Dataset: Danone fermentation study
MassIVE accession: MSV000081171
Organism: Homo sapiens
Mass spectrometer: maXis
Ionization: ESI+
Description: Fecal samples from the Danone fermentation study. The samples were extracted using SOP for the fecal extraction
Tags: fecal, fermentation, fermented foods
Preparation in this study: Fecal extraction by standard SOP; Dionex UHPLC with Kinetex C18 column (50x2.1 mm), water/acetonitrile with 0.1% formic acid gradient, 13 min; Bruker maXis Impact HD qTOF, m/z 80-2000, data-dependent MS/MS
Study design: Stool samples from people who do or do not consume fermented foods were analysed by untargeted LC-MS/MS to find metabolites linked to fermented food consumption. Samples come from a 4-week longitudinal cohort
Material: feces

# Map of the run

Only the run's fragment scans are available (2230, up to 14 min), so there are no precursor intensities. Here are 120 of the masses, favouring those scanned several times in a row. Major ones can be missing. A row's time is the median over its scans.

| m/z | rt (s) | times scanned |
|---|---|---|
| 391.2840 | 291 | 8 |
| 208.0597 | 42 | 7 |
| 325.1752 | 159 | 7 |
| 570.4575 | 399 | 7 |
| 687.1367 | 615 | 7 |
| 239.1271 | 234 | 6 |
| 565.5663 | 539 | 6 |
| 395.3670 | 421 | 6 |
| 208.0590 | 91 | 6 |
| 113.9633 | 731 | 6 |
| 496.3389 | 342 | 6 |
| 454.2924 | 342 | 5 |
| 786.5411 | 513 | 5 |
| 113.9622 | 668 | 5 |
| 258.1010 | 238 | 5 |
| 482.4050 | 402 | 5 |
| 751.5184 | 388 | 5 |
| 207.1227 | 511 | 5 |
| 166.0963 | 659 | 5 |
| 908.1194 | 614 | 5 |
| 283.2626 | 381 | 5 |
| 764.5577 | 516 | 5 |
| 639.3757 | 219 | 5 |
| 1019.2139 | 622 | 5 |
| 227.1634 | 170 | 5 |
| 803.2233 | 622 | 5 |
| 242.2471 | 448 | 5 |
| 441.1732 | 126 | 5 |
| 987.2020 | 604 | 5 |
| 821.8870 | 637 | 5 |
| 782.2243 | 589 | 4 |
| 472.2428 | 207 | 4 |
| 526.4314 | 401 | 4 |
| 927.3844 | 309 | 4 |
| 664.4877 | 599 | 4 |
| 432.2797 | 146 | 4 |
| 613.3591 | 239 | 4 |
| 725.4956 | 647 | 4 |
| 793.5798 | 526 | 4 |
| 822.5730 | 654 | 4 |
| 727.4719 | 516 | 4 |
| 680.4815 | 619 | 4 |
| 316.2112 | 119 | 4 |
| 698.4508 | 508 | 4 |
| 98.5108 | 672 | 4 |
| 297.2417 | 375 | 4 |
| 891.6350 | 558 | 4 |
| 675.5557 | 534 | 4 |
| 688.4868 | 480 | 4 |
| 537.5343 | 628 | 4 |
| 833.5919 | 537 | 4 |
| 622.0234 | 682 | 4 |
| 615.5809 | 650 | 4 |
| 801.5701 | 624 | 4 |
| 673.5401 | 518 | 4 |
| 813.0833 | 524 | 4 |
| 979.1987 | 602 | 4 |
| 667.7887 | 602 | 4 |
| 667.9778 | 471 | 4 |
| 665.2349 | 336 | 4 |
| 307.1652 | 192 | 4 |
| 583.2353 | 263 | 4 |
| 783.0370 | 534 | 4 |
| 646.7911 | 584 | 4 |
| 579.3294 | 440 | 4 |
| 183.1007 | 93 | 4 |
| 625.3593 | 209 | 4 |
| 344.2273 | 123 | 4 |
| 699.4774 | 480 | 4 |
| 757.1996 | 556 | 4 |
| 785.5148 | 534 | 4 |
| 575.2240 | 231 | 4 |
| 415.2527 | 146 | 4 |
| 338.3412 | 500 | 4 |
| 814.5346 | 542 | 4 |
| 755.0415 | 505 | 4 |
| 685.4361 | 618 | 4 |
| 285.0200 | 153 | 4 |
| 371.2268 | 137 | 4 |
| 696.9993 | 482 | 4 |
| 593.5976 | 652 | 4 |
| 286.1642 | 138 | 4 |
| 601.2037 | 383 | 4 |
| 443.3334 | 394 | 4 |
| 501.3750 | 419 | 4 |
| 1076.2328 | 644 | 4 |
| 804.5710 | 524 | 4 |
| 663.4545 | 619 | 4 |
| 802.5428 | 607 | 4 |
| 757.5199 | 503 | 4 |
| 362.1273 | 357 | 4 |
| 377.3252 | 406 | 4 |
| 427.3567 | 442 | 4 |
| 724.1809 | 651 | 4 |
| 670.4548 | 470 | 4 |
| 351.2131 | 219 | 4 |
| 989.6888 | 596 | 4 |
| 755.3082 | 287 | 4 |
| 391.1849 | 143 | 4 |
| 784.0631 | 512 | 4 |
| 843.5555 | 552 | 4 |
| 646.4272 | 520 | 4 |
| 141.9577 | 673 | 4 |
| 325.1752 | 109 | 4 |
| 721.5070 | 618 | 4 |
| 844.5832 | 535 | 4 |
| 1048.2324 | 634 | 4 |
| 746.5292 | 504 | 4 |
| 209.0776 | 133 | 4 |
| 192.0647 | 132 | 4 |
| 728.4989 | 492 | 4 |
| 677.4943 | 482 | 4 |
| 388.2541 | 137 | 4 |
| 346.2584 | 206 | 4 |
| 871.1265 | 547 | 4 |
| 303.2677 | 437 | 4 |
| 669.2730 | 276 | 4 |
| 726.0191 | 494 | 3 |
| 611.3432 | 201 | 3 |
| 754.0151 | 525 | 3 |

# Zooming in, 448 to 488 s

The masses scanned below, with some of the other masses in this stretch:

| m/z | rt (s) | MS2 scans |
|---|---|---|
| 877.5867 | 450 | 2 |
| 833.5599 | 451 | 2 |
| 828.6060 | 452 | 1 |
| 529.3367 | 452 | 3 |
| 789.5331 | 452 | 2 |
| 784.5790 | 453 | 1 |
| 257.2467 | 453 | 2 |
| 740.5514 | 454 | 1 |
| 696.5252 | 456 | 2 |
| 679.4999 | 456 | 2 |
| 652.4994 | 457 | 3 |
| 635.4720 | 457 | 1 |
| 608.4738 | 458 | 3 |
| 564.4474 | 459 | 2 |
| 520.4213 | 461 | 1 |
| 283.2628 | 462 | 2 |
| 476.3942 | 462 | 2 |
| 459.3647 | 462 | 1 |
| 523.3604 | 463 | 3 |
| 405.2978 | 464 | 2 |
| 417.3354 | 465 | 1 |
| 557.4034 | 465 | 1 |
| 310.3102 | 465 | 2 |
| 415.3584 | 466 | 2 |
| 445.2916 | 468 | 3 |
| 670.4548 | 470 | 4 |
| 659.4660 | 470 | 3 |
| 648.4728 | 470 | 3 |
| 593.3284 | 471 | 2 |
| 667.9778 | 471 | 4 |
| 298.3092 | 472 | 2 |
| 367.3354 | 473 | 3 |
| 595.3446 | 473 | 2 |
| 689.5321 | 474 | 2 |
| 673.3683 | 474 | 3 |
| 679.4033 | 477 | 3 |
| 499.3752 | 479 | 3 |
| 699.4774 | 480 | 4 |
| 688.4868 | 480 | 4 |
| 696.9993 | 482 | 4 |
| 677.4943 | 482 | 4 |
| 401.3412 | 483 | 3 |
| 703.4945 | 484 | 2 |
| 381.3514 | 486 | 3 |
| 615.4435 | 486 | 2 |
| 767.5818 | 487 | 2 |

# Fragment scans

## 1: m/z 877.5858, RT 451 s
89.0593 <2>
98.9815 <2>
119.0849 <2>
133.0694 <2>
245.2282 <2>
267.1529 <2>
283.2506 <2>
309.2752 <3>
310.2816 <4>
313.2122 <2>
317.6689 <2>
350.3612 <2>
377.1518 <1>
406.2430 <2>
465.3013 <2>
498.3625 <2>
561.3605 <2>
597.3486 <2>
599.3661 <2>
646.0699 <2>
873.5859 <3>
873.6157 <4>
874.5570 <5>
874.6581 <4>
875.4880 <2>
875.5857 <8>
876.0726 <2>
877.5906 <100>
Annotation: Small ions: 119.0849 C9H11+, 89.0593 C4H9O2+. Often a marker: 89.0593 (polyethylene glycol unit); isomers are possible.

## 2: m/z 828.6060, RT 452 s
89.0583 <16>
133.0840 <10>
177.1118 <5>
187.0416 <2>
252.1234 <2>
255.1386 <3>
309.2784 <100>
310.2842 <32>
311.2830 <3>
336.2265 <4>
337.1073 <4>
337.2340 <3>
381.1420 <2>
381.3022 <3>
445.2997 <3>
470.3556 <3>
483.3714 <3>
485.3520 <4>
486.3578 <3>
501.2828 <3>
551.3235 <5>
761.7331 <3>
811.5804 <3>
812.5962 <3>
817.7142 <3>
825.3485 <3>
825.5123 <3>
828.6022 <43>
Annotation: Tentatively CCCCCCCCC=CCCCCCCCC(=O)OCCOCCOCCOCCOCCOCCOCCOCCOCCOCCOCCOCCO or a related isomer (C42H82O14, [M+NH4]+). Confidence 0.52.
Peak formulas, by exact mass: 89.0583: C4H9O2+ | 133.0840: C6H13O3+ | 177.1118: C8H17O4+ | 309.2784: C20H37O2+ | 828.6022: C42H86NO14+ (precursor)

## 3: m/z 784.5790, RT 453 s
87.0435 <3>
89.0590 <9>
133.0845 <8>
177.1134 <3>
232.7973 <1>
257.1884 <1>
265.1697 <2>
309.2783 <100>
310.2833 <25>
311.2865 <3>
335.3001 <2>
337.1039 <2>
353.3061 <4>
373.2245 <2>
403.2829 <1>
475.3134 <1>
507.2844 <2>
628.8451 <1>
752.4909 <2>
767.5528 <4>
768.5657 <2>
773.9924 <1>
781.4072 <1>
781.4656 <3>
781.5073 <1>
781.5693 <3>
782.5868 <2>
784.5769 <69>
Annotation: C40H82NO13+; most likely C40H78O13 as [M+NH4]+. No structure assigned. Confidence 0.94.
Candidates for C40H78O13 [M+NH4]+, with the chance of each: CCCCCCCCC=CCCCCCCCC(=O)OCCOCCOCCOCCOCCOCCOCCOCCOCCOCCOCCO (in silico) 0.20 | not listed 0.80
Peak formulas, by exact mass: 89.0590: C4H9O2+ | 133.0845: C6H13O3+ | 309.2783: C20H37O2+ | 784.5769: C40H82NO13+ (precursor)

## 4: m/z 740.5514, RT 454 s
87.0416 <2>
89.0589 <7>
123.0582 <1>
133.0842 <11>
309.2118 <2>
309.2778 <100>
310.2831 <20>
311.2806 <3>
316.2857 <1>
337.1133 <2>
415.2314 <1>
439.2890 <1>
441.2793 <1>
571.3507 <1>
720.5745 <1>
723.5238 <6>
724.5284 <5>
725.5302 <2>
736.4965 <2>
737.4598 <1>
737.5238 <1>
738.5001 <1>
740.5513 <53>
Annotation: C38H78NO12+; most likely C38H74O12 as [M+NH4]+. No structure assigned. Confidence 0.96. Likely class: Fatty Acyls.
Candidates for C38H74O12 [M+NH4]+, with the chance of each: CCCCCCCCC=CCCCCCCCC(=O)OCCOCCOCCOCCOCCOCCOCCOCCOCCOCCO (in silico) 0.22 | not listed 0.78
Peak formulas, by exact mass: 89.0589: C4H9O2+ | 133.0842: C6H13O3+ | 309.2778: C20H37O2+ | 723.5238: C38H75O12+ (loss of NH3) | 740.5513: C38H78NO12+ (precursor)

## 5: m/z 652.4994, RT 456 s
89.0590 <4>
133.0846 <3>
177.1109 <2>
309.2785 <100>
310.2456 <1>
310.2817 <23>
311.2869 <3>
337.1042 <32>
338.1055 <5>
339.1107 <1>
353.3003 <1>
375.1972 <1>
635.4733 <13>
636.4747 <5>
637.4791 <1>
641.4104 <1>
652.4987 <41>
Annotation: Tentatively CCCCCCCCC=CCCCCCCCC(=O)OCCOCCOCCOCCOCCOCCOCCOCCO or a related isomer (C34H66O10, [M+NH4]+). Confidence 0.58. Likely class: Fatty Acyls.
Peak formulas, by exact mass: 309.2785: C20H37O2+ | 635.4733: C34H67O10+ (loss of NH3) | 652.4987: C34H70NO10+ (precursor)

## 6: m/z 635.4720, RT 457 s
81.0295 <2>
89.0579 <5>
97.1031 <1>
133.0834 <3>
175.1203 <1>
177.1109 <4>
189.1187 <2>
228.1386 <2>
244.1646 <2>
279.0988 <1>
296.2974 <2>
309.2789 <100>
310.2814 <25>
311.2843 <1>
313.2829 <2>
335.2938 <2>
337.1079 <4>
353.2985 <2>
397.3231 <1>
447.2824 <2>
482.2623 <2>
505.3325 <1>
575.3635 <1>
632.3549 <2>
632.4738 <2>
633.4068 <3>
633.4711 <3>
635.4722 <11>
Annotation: Comes out with scan 5, and the two masses fit one molecule, C34H66O10, as [M+NH4]+ there and [M+H]+ here. So this ion is probably C34H67O10+.
Candidates for C34H66O10 [M+H]+, with the chance of each: CCCCCCCCC=CCCCCCCCC(=O)OCCOCCOCCOCCOCCOCCOCCOCCO 0.21 | not listed 0.79
Peak formulas, by exact mass: 309.2789: C20H37O2+ | 635.4722: C34H67O10+ (precursor)

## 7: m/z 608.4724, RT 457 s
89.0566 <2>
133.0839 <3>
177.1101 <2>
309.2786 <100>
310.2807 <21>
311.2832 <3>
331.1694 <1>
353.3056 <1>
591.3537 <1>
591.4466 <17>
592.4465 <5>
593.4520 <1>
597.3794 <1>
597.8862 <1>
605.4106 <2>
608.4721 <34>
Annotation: C32H66NO9+; most likely C32H62O9 as [M+NH4]+. No structure assigned. Confidence 0.97. Likely class: Fatty Acyls.
Candidates for C32H62O9 [M+NH4]+, with the chance of each: CCCCCCCCC=CCCCCCCCC(=O)OCCOCCOCCOCCOCCOCCOCCO (in silico) 0.17 | not listed 0.83
Peak formulas, by exact mass: 309.2786: C20H37O2+ | 591.4466: C32H63O9+ (loss of NH3) | 608.4721: C32H66NO9+ (precursor)

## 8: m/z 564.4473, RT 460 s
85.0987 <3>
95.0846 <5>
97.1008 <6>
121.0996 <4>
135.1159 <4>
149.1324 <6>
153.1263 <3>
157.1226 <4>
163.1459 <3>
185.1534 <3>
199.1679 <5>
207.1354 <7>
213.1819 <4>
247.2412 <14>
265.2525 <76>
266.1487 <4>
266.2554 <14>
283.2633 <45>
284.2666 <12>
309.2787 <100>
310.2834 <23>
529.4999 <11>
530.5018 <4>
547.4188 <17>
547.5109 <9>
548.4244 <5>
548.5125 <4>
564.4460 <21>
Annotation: Tentatively CCCCCCCCC=CCCCCCCCC(=O)OCCOCCOCCOCCOCCOCCO or a related isomer (C30H58O8, [M+NH4]+). This scan alone may not settle the call. Confidence 0.56.
Peak formulas, by exact mass: 95.0846: C7H11+ | 97.1008: C7H13+ | 121.0996: C9H13+ | 149.1324: C11H17+ | 199.1679: C12H23O2+ | 207.1354: C13H19O2+ | 247.2412: C18H31+ | 265.2525: C18H33O+ | 283.2633: C18H35O2+ | 309.2787: C20H37O2+ | 547.4188: C30H59O8+ (loss of NH3) | 564.4460: C30H62NO8+ (precursor)

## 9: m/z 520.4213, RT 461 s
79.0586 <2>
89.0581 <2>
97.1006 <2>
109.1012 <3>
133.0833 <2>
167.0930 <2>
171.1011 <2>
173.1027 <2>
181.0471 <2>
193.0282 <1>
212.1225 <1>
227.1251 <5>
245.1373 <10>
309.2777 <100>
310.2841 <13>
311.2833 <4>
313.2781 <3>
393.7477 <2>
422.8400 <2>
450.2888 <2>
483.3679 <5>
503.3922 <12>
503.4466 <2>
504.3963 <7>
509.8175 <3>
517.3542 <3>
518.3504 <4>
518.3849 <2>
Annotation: C28H58NO7+; most likely C28H54O7 as [M+NH4]+. No structure assigned. Some main peaks are unassigned, so the spectrum may be mixed.

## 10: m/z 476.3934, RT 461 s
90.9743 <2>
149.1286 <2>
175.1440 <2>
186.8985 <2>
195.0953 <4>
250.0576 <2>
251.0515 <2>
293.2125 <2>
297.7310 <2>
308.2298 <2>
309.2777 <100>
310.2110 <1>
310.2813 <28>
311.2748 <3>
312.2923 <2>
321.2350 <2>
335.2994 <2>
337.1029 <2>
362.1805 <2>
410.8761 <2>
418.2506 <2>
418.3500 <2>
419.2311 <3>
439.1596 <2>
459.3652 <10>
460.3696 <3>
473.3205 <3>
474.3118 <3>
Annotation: Tentative composition C26H54NO6+. This scan alone may not settle the call. Some main peaks are unassigned, so the spectrum may be mixed.

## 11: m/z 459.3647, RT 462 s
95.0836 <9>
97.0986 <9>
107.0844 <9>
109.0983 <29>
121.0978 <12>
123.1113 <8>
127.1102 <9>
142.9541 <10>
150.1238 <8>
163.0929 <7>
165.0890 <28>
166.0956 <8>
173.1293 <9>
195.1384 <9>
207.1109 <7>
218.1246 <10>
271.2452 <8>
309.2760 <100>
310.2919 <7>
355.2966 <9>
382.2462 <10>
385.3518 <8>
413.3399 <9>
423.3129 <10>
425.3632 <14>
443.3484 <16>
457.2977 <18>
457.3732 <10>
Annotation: Small ions: 107.0844 C8H11+.

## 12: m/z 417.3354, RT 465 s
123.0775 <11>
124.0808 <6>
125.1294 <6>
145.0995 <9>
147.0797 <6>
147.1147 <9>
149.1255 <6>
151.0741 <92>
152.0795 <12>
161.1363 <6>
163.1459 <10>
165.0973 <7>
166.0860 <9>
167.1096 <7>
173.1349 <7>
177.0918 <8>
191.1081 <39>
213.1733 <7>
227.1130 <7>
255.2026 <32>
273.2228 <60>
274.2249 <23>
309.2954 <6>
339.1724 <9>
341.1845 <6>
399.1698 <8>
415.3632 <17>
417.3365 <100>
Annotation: Composition C27H45O3+; not identified further.

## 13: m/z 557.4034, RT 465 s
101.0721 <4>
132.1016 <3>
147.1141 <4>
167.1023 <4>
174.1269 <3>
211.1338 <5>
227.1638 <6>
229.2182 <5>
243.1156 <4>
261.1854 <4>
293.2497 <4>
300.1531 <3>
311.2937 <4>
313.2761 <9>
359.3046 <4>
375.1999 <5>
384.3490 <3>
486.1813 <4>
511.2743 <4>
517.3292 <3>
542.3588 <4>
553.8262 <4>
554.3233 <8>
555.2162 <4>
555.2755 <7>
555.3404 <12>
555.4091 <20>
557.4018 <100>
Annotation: Small ions: 174.1269 C12H16N+, 132.1016 C6H14NO2+.

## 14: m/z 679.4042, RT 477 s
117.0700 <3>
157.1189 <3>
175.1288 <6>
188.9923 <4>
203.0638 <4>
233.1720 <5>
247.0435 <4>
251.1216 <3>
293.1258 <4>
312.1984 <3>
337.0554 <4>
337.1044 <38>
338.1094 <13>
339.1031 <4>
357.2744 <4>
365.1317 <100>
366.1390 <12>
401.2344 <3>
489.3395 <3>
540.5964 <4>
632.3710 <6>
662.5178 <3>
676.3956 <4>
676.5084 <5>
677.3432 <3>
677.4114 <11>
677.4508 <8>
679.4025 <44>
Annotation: Tentative composition C37H59O11+. This scan alone may not settle the call.

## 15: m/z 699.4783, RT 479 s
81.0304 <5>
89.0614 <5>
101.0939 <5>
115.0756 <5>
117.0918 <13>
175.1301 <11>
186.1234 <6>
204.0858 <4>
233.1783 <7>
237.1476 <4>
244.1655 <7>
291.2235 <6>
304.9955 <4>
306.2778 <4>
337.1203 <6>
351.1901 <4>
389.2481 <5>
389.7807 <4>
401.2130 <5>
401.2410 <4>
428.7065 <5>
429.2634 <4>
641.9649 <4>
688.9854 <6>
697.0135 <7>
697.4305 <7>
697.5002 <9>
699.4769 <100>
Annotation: Tentative composition C40H68NaO8+. This ion alone may not settle the call.

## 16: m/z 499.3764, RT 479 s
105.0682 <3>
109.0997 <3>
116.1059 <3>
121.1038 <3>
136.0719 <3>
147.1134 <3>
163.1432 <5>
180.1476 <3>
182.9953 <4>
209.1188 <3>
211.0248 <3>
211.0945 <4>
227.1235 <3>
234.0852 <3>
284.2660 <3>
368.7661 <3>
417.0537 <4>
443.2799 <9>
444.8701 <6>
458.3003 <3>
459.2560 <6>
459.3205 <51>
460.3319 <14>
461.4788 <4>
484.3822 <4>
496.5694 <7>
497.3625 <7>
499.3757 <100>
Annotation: Tentative composition C30H52NaO4+. This scan alone may not settle the call.

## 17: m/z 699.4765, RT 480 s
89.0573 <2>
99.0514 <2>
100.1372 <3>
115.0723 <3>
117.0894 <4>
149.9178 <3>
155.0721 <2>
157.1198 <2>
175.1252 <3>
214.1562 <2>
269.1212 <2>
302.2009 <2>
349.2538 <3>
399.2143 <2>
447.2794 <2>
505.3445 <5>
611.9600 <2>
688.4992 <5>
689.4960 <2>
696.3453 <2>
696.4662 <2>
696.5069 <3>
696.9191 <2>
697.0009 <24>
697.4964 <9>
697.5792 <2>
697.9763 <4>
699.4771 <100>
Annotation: Tentative composition C40H68NaO8+. This ion alone may not settle the call.

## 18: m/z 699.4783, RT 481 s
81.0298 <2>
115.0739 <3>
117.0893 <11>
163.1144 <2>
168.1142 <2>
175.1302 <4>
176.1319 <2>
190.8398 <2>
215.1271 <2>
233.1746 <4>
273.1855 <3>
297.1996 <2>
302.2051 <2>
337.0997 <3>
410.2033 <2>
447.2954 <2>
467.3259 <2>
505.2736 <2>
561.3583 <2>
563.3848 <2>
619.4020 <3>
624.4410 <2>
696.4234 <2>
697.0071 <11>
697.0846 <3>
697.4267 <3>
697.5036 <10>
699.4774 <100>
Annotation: Tentative composition C40H68NaO8+. This ion alone may not settle the call.

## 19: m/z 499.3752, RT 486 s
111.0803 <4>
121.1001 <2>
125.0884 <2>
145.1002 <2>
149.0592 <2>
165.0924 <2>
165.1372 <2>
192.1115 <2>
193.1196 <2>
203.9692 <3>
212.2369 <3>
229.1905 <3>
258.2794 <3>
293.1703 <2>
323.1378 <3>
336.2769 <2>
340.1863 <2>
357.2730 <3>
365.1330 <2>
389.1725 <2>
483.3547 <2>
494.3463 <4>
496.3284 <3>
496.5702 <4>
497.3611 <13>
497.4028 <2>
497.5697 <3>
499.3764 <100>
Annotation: Tentative composition C30H52NaO4+.

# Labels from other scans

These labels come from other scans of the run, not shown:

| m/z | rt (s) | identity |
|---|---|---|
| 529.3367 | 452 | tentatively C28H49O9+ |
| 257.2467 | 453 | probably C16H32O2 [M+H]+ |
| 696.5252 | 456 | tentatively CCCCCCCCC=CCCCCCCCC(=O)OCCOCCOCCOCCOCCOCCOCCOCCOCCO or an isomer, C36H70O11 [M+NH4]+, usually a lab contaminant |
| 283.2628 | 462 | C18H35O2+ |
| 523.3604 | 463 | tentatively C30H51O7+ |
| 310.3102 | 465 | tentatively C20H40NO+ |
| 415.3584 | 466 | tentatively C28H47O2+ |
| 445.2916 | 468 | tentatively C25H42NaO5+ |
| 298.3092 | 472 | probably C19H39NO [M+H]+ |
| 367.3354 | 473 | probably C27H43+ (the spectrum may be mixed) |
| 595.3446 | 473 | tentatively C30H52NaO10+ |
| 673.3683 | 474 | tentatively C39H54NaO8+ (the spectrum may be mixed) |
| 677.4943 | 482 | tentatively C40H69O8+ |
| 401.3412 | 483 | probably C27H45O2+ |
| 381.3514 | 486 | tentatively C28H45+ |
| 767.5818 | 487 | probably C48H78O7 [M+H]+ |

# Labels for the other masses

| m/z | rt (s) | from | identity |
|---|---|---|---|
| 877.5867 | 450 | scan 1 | unassigned |
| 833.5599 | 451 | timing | probably [M+Na]+ of the molecule that gives 828.6060 (C42H82O14), usually a lab contaminant |
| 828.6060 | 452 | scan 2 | tentatively CCCCCCCCC=CCCCCCCCC(=O)OCCOCCOCCOCCOCCOCCOCCOCCOCCOCCOCCOCCO or an isomer, C42H82O14 [M+NH4]+, usually a lab contaminant |
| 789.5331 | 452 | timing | probably [M+Na]+ of the molecule that gives 784.5790 (C40H78O13), in a PEG-type series, so probably a contaminant |
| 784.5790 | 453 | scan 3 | probably C40H78O13 [M+NH4]+, in a PEG-type series, so probably a contaminant |
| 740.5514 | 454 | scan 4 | probably C38H74O12 [M+NH4]+, in a PEG-type series, so probably a contaminant |
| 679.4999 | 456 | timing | probably [M+H]+ of the molecule that gives 696.5252 (C36H70O11), usually a lab contaminant |
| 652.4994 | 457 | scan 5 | tentatively CCCCCCCCC=CCCCCCCCC(=O)OCCOCCOCCOCCOCCOCCOCCOCCO or an isomer, C34H66O10 [M+NH4]+, usually a lab contaminant |
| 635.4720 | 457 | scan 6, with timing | probably [M+H]+ of the molecule that gives 652.4994 (C34H66O10), usually a lab contaminant |
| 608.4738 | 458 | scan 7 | probably C32H62O9 [M+NH4]+, in a PEG-type series, so probably a contaminant |
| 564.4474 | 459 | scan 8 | tentatively CCCCCCCCC=CCCCCCCCC(=O)OCCOCCOCCOCCOCCOCCO or an isomer, C30H58O8 [M+NH4]+, usually a lab contaminant |
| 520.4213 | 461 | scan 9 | probably C28H54O7 [M+NH4]+ (the spectrum may be mixed), in a PEG-type series, so probably a contaminant |
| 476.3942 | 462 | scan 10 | tentatively C26H54NO6+ (the spectrum may be mixed), in a PEG-type series, so probably a contaminant |
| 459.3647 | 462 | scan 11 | unassigned |
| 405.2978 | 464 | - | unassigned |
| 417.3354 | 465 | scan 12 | probably C27H45O3+ |
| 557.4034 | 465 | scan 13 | unassigned |
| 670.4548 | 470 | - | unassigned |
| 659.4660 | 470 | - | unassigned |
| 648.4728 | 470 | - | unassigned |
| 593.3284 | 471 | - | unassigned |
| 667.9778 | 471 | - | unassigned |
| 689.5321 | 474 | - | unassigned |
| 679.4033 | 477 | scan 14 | tentatively C37H59O11+ |
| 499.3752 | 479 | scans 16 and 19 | tentatively C30H52NaO4+ |
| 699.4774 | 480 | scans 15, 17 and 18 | tentatively C40H68NaO8+ |
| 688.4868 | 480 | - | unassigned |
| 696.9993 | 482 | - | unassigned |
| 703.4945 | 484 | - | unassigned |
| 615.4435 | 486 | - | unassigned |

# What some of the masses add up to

- At 452 s, 2 masses probably come from one molecule, tentatively CCCCCCCCC=CCCCCCCCC(=O)OCCOCCOCCOCCOCCOCCOCCOCCOCCOCCOCCOCCO or an isomer (C42H82O14), usually a lab contaminant: 828.6060 [M+NH4]+ and 833.5599 [M+Na]+.
- At 453 s, 2 masses probably come from one molecule, C40H78O13, in a PEG-type series, so probably a contaminant: 784.5790 [M+NH4]+ and 789.5331 [M+Na]+.
- At 456 s, 2 masses probably come from one molecule, tentatively CCCCCCCCC=CCCCCCCCC(=O)OCCOCCOCCOCCOCCOCCOCCOCCOCCO or an isomer (C36H70O11), usually a lab contaminant: 696.5252 [M+NH4]+ and 679.4999 [M+H]+.
- At 457 s, 2 masses probably come from one molecule, tentatively CCCCCCCCC=CCCCCCCCC(=O)OCCOCCOCCOCCOCCOCCOCCOCCO or an isomer (C34H66O10), usually a lab contaminant: 652.4994 [M+NH4]+ and 635.4720 [M+H]+.